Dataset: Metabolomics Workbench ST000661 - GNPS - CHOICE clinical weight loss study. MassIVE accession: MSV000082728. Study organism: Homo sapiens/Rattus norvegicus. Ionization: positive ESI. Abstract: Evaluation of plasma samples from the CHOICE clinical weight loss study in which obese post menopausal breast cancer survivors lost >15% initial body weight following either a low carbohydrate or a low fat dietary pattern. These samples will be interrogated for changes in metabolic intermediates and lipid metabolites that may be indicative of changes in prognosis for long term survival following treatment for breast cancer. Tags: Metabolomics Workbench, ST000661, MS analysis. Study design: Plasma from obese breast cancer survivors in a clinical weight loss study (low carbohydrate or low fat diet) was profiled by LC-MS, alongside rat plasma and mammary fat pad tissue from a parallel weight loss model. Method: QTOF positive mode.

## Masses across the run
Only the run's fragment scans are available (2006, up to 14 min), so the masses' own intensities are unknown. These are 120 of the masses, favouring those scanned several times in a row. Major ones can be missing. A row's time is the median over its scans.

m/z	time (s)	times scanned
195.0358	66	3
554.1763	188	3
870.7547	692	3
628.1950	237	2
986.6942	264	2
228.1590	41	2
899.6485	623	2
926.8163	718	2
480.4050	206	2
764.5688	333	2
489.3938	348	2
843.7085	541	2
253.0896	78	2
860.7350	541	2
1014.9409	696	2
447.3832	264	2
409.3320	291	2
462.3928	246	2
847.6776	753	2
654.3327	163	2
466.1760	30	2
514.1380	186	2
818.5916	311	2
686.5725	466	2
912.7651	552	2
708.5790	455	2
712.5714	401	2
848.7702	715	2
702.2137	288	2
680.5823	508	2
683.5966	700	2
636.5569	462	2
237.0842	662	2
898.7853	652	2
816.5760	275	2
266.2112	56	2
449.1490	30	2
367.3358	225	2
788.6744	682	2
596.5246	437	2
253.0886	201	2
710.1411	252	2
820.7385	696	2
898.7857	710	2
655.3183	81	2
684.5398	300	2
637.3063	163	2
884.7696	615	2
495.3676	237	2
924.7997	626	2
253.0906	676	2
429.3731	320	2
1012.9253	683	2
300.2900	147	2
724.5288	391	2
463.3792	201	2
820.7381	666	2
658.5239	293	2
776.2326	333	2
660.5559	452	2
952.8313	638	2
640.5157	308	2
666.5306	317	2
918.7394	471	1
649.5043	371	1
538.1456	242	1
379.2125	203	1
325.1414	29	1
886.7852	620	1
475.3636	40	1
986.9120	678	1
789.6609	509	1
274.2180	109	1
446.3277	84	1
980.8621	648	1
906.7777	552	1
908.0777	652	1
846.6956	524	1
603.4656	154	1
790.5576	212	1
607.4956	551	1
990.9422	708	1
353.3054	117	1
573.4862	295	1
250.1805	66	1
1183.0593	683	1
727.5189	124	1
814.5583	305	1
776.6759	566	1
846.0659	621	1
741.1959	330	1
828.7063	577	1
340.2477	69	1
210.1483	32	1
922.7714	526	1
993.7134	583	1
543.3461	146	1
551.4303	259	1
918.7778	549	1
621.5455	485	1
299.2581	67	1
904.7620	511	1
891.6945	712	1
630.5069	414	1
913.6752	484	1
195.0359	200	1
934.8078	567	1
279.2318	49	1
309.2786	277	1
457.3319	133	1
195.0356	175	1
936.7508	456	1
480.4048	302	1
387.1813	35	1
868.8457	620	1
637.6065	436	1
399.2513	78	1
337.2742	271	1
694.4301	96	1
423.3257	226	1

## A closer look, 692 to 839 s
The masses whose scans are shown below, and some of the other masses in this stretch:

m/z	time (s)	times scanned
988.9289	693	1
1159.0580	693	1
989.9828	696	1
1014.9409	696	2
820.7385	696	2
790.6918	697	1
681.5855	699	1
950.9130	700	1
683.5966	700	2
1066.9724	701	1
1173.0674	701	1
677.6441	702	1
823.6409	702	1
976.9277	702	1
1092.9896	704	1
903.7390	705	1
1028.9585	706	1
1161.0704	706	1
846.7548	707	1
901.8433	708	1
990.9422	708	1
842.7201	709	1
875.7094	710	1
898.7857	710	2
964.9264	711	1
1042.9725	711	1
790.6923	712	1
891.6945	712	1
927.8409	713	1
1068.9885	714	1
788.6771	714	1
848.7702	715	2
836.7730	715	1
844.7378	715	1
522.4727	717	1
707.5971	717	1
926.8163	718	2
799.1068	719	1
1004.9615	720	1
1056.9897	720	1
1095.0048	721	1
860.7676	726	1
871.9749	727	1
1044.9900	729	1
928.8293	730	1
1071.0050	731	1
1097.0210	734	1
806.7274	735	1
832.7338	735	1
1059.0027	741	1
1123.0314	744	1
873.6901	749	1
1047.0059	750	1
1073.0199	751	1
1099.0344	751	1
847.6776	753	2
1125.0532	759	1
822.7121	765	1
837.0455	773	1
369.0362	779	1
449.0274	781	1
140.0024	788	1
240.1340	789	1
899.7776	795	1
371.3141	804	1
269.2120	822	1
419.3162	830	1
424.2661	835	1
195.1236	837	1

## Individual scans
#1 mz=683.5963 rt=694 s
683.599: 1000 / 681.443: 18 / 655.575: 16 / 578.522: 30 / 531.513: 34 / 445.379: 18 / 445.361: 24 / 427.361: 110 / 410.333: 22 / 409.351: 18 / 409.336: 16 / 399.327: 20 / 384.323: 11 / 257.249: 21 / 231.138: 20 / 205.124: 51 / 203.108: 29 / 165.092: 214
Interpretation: Ion formula probably C45H79O4+. This scan alone may not settle the call.
Peaks:
- m/z 165.092 C10H13O2+
- m/z 203.108 C13H15O2+
- m/z 205.124 C13H17O2+
- m/z 231.138 C15H19O2+
- m/z 257.249 C16H33O2+
- m/z 399.327 C27H43O2+
- m/z 427.361 C29H47O2+
- m/z 531.513 C36H67O2+
- m/z 683.599 C45H79O4+ (precursor)

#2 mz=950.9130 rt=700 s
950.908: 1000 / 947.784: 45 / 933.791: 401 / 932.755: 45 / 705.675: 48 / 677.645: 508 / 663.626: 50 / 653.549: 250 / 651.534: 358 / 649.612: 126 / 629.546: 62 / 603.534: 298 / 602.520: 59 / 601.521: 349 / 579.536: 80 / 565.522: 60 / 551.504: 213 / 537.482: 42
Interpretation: Level 3: TG 57:0 | C60H116O6 | [M+NH4]+.
Peaks:
- m/z 551.504 C35H67O4+
- m/z 565.522 C36H69O4+
- m/z 579.536 C37H71O4+
- m/z 649.612 C42H81O4+
- m/z 677.645 C44H85O4+
- m/z 705.675 C46H89O4+
- m/z 950.908 C60H120NO6+ (precursor)

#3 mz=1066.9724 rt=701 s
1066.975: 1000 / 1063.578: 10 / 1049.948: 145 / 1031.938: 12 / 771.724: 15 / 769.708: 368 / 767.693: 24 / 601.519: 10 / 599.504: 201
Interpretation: Ion formula probably C69H128NO6+.
Peaks:
- m/z 599.504 C39H67O4+
- m/z 767.693 C51H91O4+
- m/z 769.708 C51H93O4+
- m/z 771.724 C51H95O4+
- m/z 1049.948 C69H125O6+ (NH3 lost)
- m/z 1066.975 C69H128NO6+ (precursor)

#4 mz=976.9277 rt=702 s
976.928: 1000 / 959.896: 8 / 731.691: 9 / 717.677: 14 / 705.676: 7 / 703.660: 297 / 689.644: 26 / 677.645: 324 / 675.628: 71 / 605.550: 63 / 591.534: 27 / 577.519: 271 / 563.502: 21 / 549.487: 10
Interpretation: triacylglycerol; TG 59:1; C62H118O6; [M+NH4]+.
Peaks:
- m/z 563.502 C36H67O4+
- m/z 577.519 C37H69O4+
- m/z 591.534 C38H71O4+
- m/z 605.550 C39H73O4+
- m/z 675.628 C44H83O4+
- m/z 677.645 C44H85O4+
- m/z 689.644 C45H85O4+
- m/z 703.660 C46H87O4+
- m/z 717.677 C47H89O4+
- m/z 976.928 C62H122NO6+ (precursor)

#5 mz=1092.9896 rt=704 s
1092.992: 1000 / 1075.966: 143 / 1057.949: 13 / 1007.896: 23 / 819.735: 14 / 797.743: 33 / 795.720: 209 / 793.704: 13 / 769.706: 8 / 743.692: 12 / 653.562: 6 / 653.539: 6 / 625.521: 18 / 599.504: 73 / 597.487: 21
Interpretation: Composition C71H130NO6+; not identified further.

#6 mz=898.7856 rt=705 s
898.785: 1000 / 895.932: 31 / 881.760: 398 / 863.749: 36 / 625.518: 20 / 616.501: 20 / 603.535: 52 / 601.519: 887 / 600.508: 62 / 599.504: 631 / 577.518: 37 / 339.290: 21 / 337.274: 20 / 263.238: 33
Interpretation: [M+NH4]+ of TG 54:5, C57H100O6 (rule-based lipid annotation).
Peaks:
- m/z 577.518 C37H69O4+
- m/z 599.504 C39H67O4+
- m/z 601.519 C39H69O4+
- m/z 603.535 C39H71O4+
- m/z 863.749 C57H99O5+ (H2O + NH3 lost)
- m/z 881.760 C57H101O6+ (NH3 lost)
- m/z 898.785 C57H104NO6+ (precursor)

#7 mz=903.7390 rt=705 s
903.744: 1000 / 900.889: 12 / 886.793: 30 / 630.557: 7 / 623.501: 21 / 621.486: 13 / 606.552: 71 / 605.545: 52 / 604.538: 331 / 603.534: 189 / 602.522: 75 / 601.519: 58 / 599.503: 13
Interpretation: Elutes with scan 6, and the two masses fit one molecule, C57H100O6, as [M+NH4]+ there and [M+Na]+ here. The ion is then C57H100NaO6+.

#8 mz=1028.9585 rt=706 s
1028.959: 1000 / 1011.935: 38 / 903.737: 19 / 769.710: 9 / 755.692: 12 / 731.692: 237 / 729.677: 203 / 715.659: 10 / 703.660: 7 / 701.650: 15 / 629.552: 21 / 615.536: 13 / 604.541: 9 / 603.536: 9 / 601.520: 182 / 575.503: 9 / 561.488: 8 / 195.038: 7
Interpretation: C66H126NO6+; most likely C66H122O6 as [M+NH4]+. No structure assigned. Class: Glycerolipids.
Peaks:
- m/z 601.520 C39H69O4+
- m/z 615.536 C40H71O4+
- m/z 629.552 C41H73O4+
- m/z 701.650 C46H85O4+
- m/z 715.659 C47H87O4+
- m/z 729.677 C48H89O4+
- m/z 731.692 C48H91O4+
- m/z 755.692 C50H91O4+
- m/z 1011.935 C66H123O6+ (NH3 lost)
- m/z 1028.959 C66H126NO6+ (precursor)

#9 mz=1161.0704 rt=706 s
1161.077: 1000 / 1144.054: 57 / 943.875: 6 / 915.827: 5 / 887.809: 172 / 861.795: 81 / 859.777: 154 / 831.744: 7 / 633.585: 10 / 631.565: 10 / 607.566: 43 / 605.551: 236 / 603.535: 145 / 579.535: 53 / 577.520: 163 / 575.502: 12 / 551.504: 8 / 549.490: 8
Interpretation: Ion formula probably C73H142NO8+.

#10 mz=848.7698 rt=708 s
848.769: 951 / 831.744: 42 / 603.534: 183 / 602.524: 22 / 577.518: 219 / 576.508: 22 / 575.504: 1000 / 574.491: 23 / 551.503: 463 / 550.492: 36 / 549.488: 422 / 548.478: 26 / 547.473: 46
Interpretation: [M+NH4]+ of TG 50:2, C53H98O6 (rule-based lipid annotation).
Peaks:
- m/z 547.473 C35H63O4+
- m/z 549.488 C35H65O4+
- m/z 551.503 C35H67O4+
- m/z 575.504 C37H67O4+
- m/z 577.518 C37H69O4+
- m/z 603.534 C39H71O4+
- m/z 831.744 C53H99O6+ (NH3 lost)
- m/z 848.769 C53H102NO6+ (precursor)

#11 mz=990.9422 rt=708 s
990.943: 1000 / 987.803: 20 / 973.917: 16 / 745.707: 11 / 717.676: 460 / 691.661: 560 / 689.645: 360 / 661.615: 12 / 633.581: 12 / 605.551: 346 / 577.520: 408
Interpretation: [M+NH4]+ of TG 60:1, C63H120O6 (rule-based lipid annotation).
Peaks:
- m/z 577.520 C37H69O4+
- m/z 605.551 C39H73O4+
- m/z 689.645 C45H85O4+
- m/z 691.661 C45H87O4+
- m/z 717.676 C47H89O4+
- m/z 990.943 C63H124NO6+ (precursor)

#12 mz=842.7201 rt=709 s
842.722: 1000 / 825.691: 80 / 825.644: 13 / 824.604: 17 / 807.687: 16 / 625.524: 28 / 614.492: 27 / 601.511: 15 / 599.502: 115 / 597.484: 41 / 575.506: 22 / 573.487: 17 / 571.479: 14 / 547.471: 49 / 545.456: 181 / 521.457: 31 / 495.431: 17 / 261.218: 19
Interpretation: Composition C53H96NO6+; not identified further.
Peaks:
- m/z 521.457 C33H61O4+
- m/z 545.456 C35H61O4+
- m/z 547.471 C35H63O4+
- m/z 573.487 C37H65O4+
- m/z 575.506 C37H67O4+
- m/z 614.492 C39H66O5+•
- m/z 625.524 C41H69O4+
- m/z 807.687 C53H91O5+ (H2O + NH3 lost)
- m/z 842.722 C53H96NO6+ (precursor)

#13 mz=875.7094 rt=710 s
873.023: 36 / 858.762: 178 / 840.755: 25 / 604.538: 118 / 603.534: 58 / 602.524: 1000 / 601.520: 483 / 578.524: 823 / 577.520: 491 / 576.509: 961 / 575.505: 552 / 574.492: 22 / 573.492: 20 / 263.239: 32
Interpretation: Ion formula probably C55H96NaO6+.

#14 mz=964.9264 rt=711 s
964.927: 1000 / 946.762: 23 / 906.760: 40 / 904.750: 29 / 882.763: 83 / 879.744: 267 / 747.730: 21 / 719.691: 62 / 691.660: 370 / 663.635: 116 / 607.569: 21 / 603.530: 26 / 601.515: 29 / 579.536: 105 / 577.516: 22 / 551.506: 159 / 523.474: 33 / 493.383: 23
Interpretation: [M+NH4]+ of TG 58:0, C61H118O6 (rule-based lipid annotation).
Peaks:
- m/z 551.506 C35H67O4+
- m/z 579.536 C37H71O4+
- m/z 607.569 C39H75O4+
- m/z 691.660 C45H87O4+
- m/z 719.691 C47H91O4+
- m/z 964.927 C61H122NO6+ (precursor)

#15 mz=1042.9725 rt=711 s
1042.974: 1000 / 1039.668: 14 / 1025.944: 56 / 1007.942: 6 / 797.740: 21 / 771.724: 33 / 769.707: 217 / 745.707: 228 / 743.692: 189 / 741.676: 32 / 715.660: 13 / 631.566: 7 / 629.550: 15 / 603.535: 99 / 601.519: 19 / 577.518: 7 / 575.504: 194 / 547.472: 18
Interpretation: Ion formula probably C67H128NO6+.
Peaks:
- m/z 575.504 C37H67O4+
- m/z 601.519 C39H69O4+
- m/z 603.535 C39H71O4+
- m/z 629.550 C41H73O4+
- m/z 715.660 C47H87O4+
- m/z 741.676 C49H89O4+
- m/z 743.692 C49H91O4+
- m/z 745.707 C49H93O4+
- m/z 769.707 C51H93O4+
- m/z 771.724 C51H95O4+
- m/z 797.740 C53H97O4+
- m/z 1025.944 C67H125O6+ (NH3 lost)
- m/z 1042.974 C67H128NO6+ (precursor)

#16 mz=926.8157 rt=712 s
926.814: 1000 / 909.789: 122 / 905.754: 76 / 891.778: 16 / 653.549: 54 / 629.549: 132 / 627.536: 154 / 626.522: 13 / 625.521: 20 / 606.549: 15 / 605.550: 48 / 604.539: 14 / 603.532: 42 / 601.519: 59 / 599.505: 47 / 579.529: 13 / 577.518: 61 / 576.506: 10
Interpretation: Lipid: TG 56:5 (C59H104O6, [M+NH4]+).
Peaks:
- m/z 577.518 C37H69O4+
- m/z 599.505 C39H67O4+
- m/z 601.519 C39H69O4+
- m/z 605.550 C39H73O4+
- m/z 606.549 C38H72NO4+
- m/z 625.521 C41H69O4+
- m/z 627.536 C41H71O4+
- m/z 629.549 C41H73O4+
- m/z 653.549 C43H73O4+
- m/z 891.778 C59H103O5+ (H2O + NH3 lost)
- m/z 909.789 C59H105O6+ (NH3 lost)
- m/z 926.814 C59H108NO6+ (precursor)

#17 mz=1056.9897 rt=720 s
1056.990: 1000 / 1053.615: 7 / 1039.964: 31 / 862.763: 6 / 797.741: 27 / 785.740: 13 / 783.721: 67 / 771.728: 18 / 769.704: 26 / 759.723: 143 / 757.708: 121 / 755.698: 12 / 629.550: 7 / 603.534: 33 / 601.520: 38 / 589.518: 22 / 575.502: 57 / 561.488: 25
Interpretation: Ion formula probably C68H130NO6+.
Peaks:
- m/z 589.518 C38H69O4+
- m/z 601.520 C39H69O4+
- m/z 603.534 C39H71O4+
- m/z 629.550 C41H73O4+
- m/z 757.708 C50H93O4+
- m/z 759.723 C50H95O4+
- m/z 771.728 C51H95O4+
- m/z 783.721 C52H95O4+
- m/z 785.740 C52H97O4+
- m/z 797.741 C53H97O4+
- m/z 1039.964 C68H127O6+ (NH3 lost)
- m/z 1056.990 C68H130NO6+ (precursor)

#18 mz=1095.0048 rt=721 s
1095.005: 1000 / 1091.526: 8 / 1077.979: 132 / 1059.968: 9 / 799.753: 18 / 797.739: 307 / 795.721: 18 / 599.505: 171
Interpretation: Ion formula probably C71H132NO6+.
Peaks:
- m/z 795.721 C53H95O4+
- m/z 797.739 C53H97O4+
- m/z 799.753 C53H99O4+
- m/z 1077.979 C71H129O6+ (NH3 lost)
- m/z 1095.005 C71H132NO6+ (precursor)

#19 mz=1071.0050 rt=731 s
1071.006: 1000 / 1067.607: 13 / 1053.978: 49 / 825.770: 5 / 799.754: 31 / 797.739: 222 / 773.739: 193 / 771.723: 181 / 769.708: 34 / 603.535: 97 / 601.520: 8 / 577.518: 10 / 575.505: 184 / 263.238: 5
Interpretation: Ion formula probably C69H132NO6+.
Peaks:
- m/z 603.535 C39H71O4+
- m/z 769.708 C51H93O4+
- m/z 771.723 C51H95O4+
- m/z 773.739 C51H97O4+
- m/z 797.739 C53H97O4+
- m/z 799.754 C53H99O4+
- m/z 1053.978 C69H129O6+ (NH3 lost)
- m/z 1071.006 C69H132NO6+ (precursor)

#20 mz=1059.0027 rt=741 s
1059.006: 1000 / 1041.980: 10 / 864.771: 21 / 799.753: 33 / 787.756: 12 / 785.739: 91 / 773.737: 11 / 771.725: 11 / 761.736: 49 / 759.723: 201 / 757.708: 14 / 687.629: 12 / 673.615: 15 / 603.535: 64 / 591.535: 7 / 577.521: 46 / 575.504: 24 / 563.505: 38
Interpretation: C68H132NO6+; most likely C68H128O6 as [M+NH4]+. No structure assigned.
Peaks:
- m/z 603.535 C39H71O4+
- m/z 673.615 C44H81O4+
- m/z 687.629 C45H83O4+
- m/z 757.708 C50H93O4+
- m/z 759.723 C50H95O4+
- m/z 761.736 C50H97O4+
- m/z 771.725 C51H95O4+
- m/z 773.737 C51H97O4+
- m/z 785.739 C52H97O4+
- m/z 787.756 C52H99O4+
- m/z 799.753 C53H99O4+
- m/z 1041.980 C68H129O6+ (NH3 lost)
- m/z 1059.006 C68H132NO6+ (precursor)

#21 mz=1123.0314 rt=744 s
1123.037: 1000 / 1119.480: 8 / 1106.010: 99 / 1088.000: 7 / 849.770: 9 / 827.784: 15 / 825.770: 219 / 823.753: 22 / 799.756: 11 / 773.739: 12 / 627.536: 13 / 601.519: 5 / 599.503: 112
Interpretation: Ion formula probably C73H136NO6+.
Peaks:
- m/z 627.536 C41H71O4+
- m/z 773.739 C51H97O4+
- m/z 799.756 C53H99O4+
- m/z 823.753 C55H99O4+
- m/z 825.770 C55H101O4+
- m/z 827.784 C55H103O4+
- m/z 1106.010 C73H133O6+ (NH3 lost)
- m/z 1123.037 C73H136NO6+ (precursor)

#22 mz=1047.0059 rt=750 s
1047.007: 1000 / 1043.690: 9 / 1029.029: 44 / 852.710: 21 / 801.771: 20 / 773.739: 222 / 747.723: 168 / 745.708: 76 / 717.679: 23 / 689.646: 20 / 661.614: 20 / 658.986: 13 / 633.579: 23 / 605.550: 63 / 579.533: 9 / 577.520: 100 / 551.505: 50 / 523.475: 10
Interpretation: C67H132NO6+; most likely C67H128O6 as [M+NH4]+. No structure assigned.
Peaks:
- m/z 577.520 C37H69O4+
- m/z 605.550 C39H73O4+
- m/z 661.614 C43H81O4+
- m/z 689.646 C45H85O4+
- m/z 717.679 C47H89O4+
- m/z 745.708 C49H93O4+
- m/z 747.723 C49H95O4+
- m/z 773.739 C51H97O4+
- m/z 801.771 C53H101O4+
- m/z 1047.007 C67H132NO6+ (precursor)

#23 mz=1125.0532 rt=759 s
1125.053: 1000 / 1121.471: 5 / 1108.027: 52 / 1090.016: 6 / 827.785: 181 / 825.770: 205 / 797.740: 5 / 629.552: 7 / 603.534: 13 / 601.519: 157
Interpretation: Ion formula probably C73H138NO6+.
Peaks:
- m/z 825.770 C55H101O4+
- m/z 827.785 C55H103O4+
- m/z 1108.027 C73H135O6+ (NH3 lost)
- m/z 1125.053 C73H138NO6+ (precursor)

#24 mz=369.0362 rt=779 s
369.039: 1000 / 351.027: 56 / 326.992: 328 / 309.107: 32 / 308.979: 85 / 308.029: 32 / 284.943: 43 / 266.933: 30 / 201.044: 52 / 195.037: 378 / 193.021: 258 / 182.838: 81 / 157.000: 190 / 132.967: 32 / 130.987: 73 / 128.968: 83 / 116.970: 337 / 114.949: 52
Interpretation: Precursor loses H2O to 351.027, C3H6 to 326.992. Candidate ion formulas, none certain: C15H14FN2O4S2+ 0.57. Top candidate: [M+H]+ of C15H13FN2O4S2. If C15H14FN2O4S2+: assigned ions: 351.027 C15H12FN2O3S2+, 326.992 C12H8FN2O4S2+, 128.968 CH5O3S2+.

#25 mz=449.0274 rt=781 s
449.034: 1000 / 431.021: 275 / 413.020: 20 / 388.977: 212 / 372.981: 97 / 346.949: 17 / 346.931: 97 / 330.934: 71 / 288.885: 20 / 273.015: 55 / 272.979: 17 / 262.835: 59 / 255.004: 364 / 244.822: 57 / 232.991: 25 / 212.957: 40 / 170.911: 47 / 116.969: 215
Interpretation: Reads as inorganic or metal-containing ion.

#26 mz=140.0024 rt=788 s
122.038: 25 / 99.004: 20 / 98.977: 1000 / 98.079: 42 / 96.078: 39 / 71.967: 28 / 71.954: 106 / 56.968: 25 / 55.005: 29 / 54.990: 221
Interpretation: Reads as inorganic or metal-containing ion.

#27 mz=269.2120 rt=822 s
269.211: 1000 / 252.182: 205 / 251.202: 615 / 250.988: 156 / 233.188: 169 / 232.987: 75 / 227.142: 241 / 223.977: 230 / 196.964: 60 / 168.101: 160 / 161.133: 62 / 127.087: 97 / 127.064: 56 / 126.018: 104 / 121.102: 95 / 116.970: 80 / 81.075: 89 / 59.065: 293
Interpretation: Ion formula probably C16H29O3+.

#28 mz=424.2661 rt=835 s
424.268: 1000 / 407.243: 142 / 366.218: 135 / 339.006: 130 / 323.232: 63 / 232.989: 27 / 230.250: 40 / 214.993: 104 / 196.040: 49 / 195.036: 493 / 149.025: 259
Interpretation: Unassigned.

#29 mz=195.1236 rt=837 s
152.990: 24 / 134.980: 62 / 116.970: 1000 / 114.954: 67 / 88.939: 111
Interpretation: Reads as inorganic or metal-containing ion.

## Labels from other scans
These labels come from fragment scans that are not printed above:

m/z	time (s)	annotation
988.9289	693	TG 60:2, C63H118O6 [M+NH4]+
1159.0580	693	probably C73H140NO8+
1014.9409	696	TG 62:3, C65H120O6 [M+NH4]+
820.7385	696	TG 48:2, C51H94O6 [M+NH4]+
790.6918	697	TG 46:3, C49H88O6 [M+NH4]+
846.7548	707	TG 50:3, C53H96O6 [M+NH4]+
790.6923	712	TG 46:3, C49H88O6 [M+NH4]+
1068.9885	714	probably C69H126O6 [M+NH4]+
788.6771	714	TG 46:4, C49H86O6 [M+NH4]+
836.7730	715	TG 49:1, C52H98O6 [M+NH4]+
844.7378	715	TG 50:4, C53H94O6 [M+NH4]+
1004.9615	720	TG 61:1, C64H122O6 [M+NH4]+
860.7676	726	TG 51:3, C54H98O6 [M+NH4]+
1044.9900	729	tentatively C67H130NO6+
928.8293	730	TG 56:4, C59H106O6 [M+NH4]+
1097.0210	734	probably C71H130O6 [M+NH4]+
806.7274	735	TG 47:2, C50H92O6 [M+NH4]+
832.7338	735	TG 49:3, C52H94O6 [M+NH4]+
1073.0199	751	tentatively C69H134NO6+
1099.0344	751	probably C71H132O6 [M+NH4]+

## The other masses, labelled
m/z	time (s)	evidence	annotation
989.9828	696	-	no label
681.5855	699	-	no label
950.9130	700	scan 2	TG 57:0, C60H116O6 [M+NH4]+
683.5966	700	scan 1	tentatively C45H79O4+
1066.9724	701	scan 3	tentatively C69H128NO6+
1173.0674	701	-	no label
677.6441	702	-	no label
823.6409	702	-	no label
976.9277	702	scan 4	TG 59:1, C62H118O6 [M+NH4]+
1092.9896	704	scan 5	probably C71H130NO6+
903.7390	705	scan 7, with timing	probably [M+Na]+ of the molecule that gives 898.7857 (TG 54:5)
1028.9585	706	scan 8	probably C66H122O6 [M+NH4]+
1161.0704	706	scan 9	tentatively C73H142NO8+
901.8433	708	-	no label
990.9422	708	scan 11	TG 60:1, C63H120O6 [M+NH4]+
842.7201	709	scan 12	C53H96NO6+
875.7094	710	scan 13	tentatively C55H96NaO6+
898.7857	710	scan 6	TG 54:5, C57H100O6 [M+NH4]+
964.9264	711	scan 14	TG 58:0, C61H118O6 [M+NH4]+
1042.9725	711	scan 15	tentatively C67H128NO6+
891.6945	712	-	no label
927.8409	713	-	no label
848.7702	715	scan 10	TG 50:2, C53H98O6 [M+NH4]+
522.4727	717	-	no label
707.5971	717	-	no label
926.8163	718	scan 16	TG 56:5, C59H104O6 [M+NH4]+
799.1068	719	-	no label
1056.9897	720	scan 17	tentatively C68H130NO6+
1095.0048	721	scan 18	tentatively C71H132NO6+
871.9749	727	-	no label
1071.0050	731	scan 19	tentatively C69H132NO6+
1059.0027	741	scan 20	probably C68H128O6 [M+NH4]+
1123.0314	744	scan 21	tentatively C73H136NO6+
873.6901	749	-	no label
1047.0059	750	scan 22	probably C67H128O6 [M+NH4]+
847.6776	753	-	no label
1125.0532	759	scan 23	tentatively C73H138NO6+
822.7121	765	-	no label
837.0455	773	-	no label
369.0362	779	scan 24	no label
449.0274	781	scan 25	probably an inorganic or metal-containing ion
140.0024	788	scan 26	probably an inorganic or metal-containing ion
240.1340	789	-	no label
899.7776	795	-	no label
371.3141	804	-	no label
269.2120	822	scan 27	tentatively C16H29O3+
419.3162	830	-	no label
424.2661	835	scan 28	no label
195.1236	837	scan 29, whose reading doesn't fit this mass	no label

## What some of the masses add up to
- At 710 s, 2 masses probably come from one molecule, TG 54:5 (C57H100O6): 898.7857 [M+NH4]+ and 903.7390 [M+Na]+.